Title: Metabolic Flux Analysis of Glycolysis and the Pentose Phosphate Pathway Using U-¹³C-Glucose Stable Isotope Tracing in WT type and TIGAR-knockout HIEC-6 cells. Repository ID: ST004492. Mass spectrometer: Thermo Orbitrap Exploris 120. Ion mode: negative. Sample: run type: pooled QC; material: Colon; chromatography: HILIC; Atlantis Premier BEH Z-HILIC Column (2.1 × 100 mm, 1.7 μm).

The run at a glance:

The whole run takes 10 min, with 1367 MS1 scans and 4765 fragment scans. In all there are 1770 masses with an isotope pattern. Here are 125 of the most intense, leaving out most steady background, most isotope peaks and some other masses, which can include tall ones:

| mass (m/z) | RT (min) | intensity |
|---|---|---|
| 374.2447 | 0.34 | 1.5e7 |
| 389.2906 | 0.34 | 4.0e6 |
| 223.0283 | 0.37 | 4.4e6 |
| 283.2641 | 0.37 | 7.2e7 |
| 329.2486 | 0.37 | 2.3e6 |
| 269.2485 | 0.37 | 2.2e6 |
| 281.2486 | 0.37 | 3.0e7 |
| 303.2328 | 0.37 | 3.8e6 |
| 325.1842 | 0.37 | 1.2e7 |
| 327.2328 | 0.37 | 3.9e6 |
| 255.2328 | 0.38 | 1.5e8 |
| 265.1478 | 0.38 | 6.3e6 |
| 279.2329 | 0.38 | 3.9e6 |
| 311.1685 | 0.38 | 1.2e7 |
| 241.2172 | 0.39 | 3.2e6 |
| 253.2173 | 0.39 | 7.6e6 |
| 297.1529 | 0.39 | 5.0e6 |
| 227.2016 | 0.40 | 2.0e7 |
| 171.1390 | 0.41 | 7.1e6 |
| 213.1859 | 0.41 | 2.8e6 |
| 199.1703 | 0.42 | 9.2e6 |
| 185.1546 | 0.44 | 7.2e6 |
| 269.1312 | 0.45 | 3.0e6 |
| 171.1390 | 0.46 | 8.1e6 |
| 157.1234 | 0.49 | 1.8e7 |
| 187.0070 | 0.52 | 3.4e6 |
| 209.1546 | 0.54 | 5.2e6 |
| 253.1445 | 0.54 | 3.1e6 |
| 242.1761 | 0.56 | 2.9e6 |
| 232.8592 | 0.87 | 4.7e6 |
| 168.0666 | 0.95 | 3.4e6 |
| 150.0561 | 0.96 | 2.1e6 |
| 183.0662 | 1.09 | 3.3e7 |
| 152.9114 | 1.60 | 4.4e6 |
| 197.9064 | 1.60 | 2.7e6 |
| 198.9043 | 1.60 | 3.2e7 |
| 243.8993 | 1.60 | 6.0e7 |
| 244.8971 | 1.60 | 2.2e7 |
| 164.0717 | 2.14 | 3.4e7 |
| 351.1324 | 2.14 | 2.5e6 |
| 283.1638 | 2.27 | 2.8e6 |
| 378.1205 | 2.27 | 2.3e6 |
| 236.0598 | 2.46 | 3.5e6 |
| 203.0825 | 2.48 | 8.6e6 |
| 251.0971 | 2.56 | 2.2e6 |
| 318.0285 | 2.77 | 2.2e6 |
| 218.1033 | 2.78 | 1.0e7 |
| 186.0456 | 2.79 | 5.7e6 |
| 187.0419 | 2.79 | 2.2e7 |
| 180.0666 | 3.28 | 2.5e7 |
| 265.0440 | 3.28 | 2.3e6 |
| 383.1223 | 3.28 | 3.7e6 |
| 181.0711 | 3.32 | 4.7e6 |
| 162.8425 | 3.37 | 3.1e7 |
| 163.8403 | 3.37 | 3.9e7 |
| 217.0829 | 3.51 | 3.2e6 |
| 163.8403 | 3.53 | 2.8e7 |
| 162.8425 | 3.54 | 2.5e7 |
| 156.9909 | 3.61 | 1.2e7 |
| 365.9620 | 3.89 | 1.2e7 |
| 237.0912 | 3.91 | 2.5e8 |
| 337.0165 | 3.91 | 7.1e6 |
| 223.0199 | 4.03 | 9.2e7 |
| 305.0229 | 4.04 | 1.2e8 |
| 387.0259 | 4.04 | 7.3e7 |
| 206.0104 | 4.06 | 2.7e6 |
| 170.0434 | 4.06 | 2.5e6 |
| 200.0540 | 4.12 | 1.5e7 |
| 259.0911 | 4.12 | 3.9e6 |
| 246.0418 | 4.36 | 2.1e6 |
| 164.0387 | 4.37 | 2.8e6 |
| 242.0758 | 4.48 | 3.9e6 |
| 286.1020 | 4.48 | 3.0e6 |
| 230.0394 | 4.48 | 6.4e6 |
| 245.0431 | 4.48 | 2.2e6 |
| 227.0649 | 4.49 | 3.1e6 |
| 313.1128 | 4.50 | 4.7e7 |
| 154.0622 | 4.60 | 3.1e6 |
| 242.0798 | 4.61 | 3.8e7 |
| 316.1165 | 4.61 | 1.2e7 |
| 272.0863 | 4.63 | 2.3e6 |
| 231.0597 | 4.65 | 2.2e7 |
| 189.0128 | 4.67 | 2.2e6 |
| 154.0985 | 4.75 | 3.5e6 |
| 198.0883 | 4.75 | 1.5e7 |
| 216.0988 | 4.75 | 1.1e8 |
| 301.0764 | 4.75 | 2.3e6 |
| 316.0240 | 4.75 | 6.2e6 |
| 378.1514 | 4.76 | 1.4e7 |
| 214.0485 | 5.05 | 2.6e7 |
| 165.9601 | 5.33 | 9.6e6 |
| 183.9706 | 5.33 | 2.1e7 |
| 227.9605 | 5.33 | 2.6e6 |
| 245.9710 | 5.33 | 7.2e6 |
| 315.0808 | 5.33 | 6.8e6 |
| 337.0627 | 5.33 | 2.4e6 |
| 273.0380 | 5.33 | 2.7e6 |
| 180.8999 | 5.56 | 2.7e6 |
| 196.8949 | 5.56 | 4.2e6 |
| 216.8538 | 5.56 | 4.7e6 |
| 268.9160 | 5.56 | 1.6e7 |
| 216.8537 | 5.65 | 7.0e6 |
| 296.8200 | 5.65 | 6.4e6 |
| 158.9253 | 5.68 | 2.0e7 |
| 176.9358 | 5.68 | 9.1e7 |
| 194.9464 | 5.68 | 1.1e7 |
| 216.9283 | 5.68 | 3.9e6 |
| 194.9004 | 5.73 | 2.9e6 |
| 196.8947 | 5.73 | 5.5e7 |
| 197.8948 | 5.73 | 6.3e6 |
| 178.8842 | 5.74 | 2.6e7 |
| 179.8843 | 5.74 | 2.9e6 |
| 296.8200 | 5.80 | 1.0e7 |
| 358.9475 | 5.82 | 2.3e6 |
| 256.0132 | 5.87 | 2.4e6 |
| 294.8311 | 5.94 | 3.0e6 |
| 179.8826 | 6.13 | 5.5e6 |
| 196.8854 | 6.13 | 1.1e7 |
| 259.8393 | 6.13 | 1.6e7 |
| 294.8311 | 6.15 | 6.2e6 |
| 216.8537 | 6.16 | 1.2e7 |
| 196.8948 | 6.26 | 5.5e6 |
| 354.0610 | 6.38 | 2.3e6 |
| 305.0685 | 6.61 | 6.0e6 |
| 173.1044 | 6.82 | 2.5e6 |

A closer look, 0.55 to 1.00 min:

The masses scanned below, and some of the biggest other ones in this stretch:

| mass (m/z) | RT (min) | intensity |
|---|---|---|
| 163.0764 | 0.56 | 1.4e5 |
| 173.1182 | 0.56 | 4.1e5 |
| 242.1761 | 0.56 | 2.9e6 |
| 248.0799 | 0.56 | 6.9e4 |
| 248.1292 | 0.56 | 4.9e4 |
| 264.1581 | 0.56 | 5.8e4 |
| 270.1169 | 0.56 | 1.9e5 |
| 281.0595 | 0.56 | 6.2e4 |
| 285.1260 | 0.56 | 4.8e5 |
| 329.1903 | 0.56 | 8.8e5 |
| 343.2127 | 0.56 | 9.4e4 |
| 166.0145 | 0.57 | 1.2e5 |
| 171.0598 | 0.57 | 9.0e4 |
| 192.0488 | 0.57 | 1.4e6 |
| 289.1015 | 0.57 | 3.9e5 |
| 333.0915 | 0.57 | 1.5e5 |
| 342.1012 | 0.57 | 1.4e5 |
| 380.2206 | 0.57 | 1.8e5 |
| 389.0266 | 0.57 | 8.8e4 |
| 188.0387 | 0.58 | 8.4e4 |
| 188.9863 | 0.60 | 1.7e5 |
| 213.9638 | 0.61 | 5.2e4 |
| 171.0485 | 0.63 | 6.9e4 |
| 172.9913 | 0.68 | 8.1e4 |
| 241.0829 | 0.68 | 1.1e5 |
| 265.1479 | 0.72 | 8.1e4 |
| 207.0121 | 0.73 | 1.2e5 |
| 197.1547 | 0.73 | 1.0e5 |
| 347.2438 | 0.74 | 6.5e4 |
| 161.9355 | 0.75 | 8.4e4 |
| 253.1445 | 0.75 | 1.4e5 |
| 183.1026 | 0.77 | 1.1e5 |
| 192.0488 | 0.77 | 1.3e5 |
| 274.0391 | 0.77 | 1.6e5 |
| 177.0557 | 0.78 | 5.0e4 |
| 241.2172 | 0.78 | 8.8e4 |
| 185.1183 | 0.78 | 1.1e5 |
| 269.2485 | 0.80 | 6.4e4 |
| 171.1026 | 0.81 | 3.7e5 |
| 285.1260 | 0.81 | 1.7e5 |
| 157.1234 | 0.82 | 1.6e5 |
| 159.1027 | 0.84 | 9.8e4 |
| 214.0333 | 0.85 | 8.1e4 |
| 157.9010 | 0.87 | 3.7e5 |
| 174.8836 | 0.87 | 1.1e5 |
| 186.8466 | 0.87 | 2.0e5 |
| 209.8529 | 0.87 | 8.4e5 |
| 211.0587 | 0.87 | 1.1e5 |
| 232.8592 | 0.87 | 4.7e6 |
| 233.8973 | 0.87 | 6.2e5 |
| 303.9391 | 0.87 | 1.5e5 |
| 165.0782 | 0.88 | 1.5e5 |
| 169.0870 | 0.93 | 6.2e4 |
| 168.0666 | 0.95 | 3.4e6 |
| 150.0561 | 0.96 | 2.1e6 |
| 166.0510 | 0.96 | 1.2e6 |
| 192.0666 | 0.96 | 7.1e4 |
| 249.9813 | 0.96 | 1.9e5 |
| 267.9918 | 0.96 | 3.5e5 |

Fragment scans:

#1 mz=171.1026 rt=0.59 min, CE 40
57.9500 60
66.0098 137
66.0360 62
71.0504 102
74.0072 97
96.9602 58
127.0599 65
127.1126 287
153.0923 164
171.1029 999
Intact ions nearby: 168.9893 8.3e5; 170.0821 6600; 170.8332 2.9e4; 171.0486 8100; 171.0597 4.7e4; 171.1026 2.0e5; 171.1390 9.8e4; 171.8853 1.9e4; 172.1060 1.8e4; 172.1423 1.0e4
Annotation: C9H15O3-; most likely C9H16O3 as [M-H]-. No structure assigned. (p = 0.89) The spectrum may be mixed.
Assigned peaks:
- m/z 171.1029 precursor
- m/z 153.0923 C9H13O2- (loss of H2O)
- m/z 127.1126 C8H15O- (loss of CO2)
- m/z 71.0504 C4H7O-

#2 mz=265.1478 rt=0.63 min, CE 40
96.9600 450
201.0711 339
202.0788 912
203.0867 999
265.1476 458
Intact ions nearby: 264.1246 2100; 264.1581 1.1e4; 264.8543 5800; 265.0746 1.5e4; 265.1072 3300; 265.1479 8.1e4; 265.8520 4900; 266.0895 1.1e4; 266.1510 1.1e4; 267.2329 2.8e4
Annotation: Ion formula C12H25O4S-; adduct and structure open. Much of the strong signal is not assigned to this ion.

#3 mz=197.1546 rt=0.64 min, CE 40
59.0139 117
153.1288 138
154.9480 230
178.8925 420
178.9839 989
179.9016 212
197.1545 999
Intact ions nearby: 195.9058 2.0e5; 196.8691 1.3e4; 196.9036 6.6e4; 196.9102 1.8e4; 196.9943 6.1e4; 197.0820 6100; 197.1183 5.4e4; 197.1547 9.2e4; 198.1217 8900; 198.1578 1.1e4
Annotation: Ion formula probably C12H21O2-. The spectrum may be mixed.

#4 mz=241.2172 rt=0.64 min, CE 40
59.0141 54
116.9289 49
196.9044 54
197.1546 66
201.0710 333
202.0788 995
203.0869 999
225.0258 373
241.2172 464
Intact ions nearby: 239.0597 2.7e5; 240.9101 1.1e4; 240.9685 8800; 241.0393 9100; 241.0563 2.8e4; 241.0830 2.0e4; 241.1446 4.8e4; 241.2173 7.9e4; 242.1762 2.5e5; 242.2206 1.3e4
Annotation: Ion formula C15H29O2-; adduct and structure open. Much of the strong signal is not assigned to this ion. The spectrum may be mixed.

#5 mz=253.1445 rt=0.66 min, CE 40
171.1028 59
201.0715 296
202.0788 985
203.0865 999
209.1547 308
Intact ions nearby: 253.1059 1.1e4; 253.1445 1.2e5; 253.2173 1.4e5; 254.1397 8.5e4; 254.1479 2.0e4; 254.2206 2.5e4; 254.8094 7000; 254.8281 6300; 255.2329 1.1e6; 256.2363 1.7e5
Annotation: Ion formula C14H21O4-; adduct and structure open. A better scan would help confirm this. Much of the strong signal is not assigned to this ion. The spectrum may be mixed.

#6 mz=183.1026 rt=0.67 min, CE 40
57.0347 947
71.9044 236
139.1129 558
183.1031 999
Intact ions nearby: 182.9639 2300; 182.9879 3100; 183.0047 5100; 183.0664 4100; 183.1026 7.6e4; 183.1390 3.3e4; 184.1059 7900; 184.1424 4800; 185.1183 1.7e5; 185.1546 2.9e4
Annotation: Ion formula C10H15O3-; adduct and structure open. (p = 0.99).
Assigned peaks:
- m/z 183.1031 precursor
- m/z 139.1129 C9H15O- (loss of CO2)
- m/z 57.0347 C3H5O-

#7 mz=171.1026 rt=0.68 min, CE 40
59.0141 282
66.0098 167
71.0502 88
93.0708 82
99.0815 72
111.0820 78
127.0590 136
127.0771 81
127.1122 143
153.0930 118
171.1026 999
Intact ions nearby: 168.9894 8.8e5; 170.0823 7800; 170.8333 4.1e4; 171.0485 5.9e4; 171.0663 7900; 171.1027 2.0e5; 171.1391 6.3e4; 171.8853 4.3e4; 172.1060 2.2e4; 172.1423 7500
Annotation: Ion formula probably C9H15O3-. (p = 0.70).
Assigned peaks:
- m/z 171.1026 precursor
- m/z 153.0930 C9H13O2- (loss of H2O)
- m/z 127.1122 C8H15O- (loss of CO2)
- m/z 127.0771 C7H11O2- (loss of C2H4O)
- m/z 111.0820 C7H11O- (loss of C2H4O2)
- m/z 99.0815 C6H11O- (loss of C3H4O2)
- m/z 93.0708 C7H9- (loss of C2H6O3)
- m/z 71.0502 C4H7O-
- m/z 59.0141 C2H3O2-

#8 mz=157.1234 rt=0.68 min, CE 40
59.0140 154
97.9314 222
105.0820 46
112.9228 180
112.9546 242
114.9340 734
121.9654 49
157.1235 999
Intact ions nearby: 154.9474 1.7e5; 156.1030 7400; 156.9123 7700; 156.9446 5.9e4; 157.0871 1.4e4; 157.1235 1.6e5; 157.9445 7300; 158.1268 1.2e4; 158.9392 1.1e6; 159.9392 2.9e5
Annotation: C9H17O2-; most likely C9H18O2 as [M-H]-. No structure assigned.

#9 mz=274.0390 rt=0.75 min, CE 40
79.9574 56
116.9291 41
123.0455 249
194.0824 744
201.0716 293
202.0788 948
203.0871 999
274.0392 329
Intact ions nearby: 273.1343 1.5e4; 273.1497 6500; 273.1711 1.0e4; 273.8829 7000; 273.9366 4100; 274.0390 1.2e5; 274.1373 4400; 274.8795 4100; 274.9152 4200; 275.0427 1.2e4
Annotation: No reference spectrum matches. No confident formula. Precursor loses SO3 to 194.0824.

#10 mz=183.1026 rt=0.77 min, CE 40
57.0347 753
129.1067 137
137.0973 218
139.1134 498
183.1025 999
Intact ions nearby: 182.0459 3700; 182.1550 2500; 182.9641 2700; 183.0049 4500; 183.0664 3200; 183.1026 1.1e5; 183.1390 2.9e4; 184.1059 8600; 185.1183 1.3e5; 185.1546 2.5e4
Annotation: Ion formula C10H15O3-; adduct and structure open. (p = 1.00).
Assigned peaks:
- m/z 183.1025 precursor
- m/z 139.1134 C9H15O- (loss of CO2)
- m/z 137.0973 C9H13O- (loss of CH2O2)
- m/z 57.0347 C3H5O-

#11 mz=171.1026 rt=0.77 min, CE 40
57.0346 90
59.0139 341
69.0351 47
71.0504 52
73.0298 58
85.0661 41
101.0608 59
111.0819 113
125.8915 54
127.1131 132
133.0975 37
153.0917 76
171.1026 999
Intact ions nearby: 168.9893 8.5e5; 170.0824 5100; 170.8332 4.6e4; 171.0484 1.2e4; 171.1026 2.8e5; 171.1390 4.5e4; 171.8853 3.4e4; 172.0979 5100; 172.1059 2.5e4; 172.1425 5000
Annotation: Ion formula C9H15O3-; adduct and structure open. (p = 1.00).
Assigned peaks:
- m/z 171.1026 precursor
- m/z 153.0917 C9H13O2- (loss of H2O)
- m/z 127.1131 C8H15O- (loss of CO2)
- m/z 111.0819 C7H11O- (loss of C2H4O2)
- m/z 101.0608 C5H9O2- (loss of C4H6O)
- m/z 85.0661 C5H9O- (loss of C4H6O2)
- m/z 73.0298 C3H5O2- (loss of C6H10O)
- m/z 71.0504 C4H7O-
- m/z 69.0351 C4H5O-
- m/z 59.0139 C2H3O2-
- m/z 57.0346 C3H5O-

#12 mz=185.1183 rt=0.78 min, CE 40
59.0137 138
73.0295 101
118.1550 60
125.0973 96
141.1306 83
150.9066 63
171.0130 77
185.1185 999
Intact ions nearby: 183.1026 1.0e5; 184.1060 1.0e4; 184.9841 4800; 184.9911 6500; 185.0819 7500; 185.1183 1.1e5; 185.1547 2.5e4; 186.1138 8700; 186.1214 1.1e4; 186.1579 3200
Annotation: Ion formula C10H17O3-; adduct and structure open. (p = 0.96).
Assigned peaks:
- m/z 185.1185 precursor
- m/z 125.0973 C8H13O- (loss of C2H4O2)
- m/z 73.0295 C3H5O2-
- m/z 59.0137 C2H3O2-

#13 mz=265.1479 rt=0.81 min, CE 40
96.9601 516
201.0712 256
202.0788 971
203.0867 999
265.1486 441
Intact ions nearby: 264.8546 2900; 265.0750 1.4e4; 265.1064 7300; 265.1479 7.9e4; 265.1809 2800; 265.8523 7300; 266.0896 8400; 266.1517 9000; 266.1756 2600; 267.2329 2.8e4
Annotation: Ion formula C12H25O4S-; adduct and structure open. Much of the strong signal is not assigned to this ion.

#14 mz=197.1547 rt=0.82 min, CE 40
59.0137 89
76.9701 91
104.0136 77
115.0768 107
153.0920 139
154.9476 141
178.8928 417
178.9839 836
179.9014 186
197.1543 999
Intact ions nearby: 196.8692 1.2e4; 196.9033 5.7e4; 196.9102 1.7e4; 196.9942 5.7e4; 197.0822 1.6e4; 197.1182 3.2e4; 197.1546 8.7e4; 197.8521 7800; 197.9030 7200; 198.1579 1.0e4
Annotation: Ion formula probably C12H21O2-. The spectrum may be mixed.

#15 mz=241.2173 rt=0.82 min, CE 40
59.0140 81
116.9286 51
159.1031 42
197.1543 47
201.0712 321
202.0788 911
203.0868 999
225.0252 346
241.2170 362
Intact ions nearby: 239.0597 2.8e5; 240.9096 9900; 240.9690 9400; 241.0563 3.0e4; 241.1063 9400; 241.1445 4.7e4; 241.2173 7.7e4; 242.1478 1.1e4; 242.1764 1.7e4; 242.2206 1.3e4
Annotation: Ion formula C15H29O2-; adduct and structure open. Much of the strong signal is not assigned to this ion. The spectrum may be mixed.

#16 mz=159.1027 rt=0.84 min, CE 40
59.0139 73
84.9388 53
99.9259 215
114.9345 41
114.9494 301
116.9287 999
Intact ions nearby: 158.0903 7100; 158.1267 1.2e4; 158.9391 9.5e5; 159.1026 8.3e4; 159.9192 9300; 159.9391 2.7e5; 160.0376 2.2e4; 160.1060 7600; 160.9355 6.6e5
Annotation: C8H15O3-; most likely C8H16O3 as [M-H]-. No structure assigned. Much of the strong signal is not assigned to this ion. The spectrum may be mixed.

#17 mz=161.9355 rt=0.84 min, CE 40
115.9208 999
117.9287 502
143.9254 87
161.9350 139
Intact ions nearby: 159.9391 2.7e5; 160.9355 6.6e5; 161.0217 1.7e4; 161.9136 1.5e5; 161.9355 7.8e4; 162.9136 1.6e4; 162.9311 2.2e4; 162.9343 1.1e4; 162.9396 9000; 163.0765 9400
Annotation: Likely inorganic or metal-containing ion. (p = 0.80) The spectrum may be mixed.

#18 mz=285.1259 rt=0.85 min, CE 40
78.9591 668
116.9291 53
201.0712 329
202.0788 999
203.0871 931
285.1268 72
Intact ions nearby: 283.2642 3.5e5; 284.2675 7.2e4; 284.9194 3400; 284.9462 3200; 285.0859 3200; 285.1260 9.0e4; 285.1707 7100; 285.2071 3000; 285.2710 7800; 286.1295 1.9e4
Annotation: Ion formula probably C14H22O4P-. Much of the strong signal is not assigned to this ion.

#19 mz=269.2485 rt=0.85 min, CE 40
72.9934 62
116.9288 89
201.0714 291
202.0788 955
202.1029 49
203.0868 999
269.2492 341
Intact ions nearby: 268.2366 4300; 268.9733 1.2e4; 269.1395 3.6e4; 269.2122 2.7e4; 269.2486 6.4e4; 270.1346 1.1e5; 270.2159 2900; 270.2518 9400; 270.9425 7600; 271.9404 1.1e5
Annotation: Ion formula probably C17H33O2-. Much of the strong signal is not assigned to this ion. The spectrum may be mixed.

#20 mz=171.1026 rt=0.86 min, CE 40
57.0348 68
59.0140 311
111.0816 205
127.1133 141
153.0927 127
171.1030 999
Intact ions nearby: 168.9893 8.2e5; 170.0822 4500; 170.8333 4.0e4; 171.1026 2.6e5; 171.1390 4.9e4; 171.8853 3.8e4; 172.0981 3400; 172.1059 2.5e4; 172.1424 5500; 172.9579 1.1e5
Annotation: Ion formula C9H15O3-; adduct and structure open. (p = 1.00).
Assigned peaks:
- m/z 171.1030 precursor
- m/z 153.0927 C9H13O2- (loss of H2O)
- m/z 127.1133 C8H15O- (loss of CO2)
- m/z 111.0816 C7H11O- (loss of C2H4O2)
- m/z 59.0140 C2H3O2-
- m/z 57.0348 C3H5O-

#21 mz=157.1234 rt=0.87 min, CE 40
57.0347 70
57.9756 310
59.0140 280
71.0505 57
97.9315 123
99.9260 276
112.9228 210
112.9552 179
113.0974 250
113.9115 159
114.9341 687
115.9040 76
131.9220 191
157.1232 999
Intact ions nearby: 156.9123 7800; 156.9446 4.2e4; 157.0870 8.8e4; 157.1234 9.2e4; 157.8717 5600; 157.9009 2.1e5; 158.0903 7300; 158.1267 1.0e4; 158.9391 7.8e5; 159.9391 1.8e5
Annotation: C9H17O2-; most likely C9H18O2 as [M-H]-. No structure assigned. The spectrum may be mixed.

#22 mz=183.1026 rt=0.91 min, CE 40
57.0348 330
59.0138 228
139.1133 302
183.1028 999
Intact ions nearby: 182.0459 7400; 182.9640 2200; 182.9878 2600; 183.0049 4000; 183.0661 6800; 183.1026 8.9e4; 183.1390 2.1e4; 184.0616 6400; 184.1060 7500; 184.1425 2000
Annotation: Ion formula C10H15O3-; adduct and structure open. (p = 1.00).
Assigned peaks:
- m/z 183.1028 precursor
- m/z 139.1133 C9H15O- (loss of CO2)
- m/z 59.0138 C2H3O2-
- m/z 57.0348 C3H5O-

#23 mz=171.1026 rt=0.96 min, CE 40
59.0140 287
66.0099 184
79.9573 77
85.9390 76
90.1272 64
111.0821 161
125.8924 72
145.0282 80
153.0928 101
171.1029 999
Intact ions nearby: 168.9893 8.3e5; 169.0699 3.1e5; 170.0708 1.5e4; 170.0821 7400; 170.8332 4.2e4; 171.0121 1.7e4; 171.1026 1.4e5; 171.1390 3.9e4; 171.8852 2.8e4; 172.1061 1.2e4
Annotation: Ion formula C9H15O3-; adduct and structure open.

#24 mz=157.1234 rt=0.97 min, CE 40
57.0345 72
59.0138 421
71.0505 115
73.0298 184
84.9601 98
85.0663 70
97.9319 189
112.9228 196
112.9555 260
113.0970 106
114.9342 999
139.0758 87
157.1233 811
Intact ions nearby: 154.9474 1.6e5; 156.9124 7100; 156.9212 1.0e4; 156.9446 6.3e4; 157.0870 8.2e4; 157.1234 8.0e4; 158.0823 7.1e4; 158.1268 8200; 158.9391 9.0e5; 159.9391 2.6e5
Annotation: C9H17O2-; most likely C9H18O2 as [M-H]-. No structure assigned. The spectrum may be mixed.

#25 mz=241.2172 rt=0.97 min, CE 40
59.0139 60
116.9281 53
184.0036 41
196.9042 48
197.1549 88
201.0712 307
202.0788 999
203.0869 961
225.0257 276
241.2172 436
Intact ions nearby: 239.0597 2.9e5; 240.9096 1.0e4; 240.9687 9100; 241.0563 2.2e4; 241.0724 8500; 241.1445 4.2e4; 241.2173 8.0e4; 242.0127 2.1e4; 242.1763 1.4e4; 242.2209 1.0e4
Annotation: Ion formula C15H29O2-; adduct and structure open. Much of the strong signal is not assigned to this ion. The spectrum may be mixed.

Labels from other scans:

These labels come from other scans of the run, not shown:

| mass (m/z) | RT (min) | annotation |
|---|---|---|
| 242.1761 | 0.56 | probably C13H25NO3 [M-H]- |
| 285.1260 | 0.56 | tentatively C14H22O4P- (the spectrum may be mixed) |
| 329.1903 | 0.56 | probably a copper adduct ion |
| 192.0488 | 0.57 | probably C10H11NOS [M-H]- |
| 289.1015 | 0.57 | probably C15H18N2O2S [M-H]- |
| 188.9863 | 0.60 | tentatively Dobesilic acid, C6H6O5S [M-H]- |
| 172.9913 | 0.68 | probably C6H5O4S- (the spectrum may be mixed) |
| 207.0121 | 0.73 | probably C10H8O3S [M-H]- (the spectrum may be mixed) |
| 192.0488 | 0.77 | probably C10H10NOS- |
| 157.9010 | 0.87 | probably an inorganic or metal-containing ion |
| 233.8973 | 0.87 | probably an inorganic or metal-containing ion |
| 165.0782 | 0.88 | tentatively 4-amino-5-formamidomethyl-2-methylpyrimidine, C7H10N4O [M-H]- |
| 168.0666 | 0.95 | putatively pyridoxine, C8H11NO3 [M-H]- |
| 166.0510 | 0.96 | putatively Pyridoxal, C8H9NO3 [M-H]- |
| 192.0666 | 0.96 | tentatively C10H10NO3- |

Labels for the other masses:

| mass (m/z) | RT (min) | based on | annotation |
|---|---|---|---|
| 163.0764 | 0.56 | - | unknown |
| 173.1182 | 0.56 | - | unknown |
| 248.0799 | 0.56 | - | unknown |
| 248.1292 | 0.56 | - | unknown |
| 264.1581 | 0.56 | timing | probably [M+Na-2H]- of the molecule that gives 242.1761 (C13H25NO3) |
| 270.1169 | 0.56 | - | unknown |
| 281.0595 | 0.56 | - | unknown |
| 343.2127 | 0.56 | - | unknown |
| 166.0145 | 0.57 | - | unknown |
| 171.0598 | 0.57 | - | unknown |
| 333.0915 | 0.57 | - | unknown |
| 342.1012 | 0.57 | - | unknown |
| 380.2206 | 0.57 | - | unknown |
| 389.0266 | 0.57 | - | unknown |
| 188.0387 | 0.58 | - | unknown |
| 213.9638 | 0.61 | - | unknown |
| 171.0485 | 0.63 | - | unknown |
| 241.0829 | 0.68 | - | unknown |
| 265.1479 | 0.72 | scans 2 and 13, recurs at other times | probably C12H25O4S- (the spectrum may be mixed) (perhaps background, or a peak's tail) |
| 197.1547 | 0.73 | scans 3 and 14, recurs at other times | tentatively C12H21O2- (the spectrum may be mixed) (perhaps background, or a peak's tail) |
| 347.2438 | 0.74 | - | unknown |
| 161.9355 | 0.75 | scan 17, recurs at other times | probably an inorganic or metal-containing ion (perhaps background, or a peak's tail) |
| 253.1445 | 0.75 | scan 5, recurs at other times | probably C14H21O4- (the spectrum may be mixed) (perhaps background, or a peak's tail) |
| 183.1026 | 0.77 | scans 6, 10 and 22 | C10H15O3- |
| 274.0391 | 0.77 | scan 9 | unknown |
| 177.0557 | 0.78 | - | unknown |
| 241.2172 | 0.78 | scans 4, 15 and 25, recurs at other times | probably C15H29O2- (the spectrum may be mixed) (perhaps background, or a peak's tail) |
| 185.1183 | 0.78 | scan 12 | C10H17O3- |
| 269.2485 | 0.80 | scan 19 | tentatively C17H33O2- (the spectrum may be mixed) |
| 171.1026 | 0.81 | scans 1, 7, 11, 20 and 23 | probably C9H16O3 [M-H]- (the spectrum may be mixed) |
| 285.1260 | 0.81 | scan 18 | tentatively C14H22O4P- (the spectrum may be mixed) |
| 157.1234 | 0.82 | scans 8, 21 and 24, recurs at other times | probably C9H18O2 [M-H]- (perhaps background, or a peak's tail) |
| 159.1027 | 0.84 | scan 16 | probably C8H16O3 [M-H]- (the spectrum may be mixed) |
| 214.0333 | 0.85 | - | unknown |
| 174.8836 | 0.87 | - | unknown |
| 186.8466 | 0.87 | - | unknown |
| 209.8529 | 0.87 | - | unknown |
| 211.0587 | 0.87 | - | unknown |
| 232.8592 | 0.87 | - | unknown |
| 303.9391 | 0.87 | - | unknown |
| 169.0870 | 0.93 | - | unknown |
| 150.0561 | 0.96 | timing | probably [M-H-H2O]- of the molecule that gives 168.0666 (putatively pyridoxine) |
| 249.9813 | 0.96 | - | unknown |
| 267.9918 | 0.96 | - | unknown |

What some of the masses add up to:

- At 0.56 min, 2 masses probably come from one molecule, C13H25NO3: 242.1761 [M-H]- and 264.1581 [M+Na-2H]-.
- At 0.95 min, 2 masses probably come from one molecule, putatively pyridoxine (C8H11NO3): 168.0666 [M-H]- and 150.0561 [M-H-H2O]-.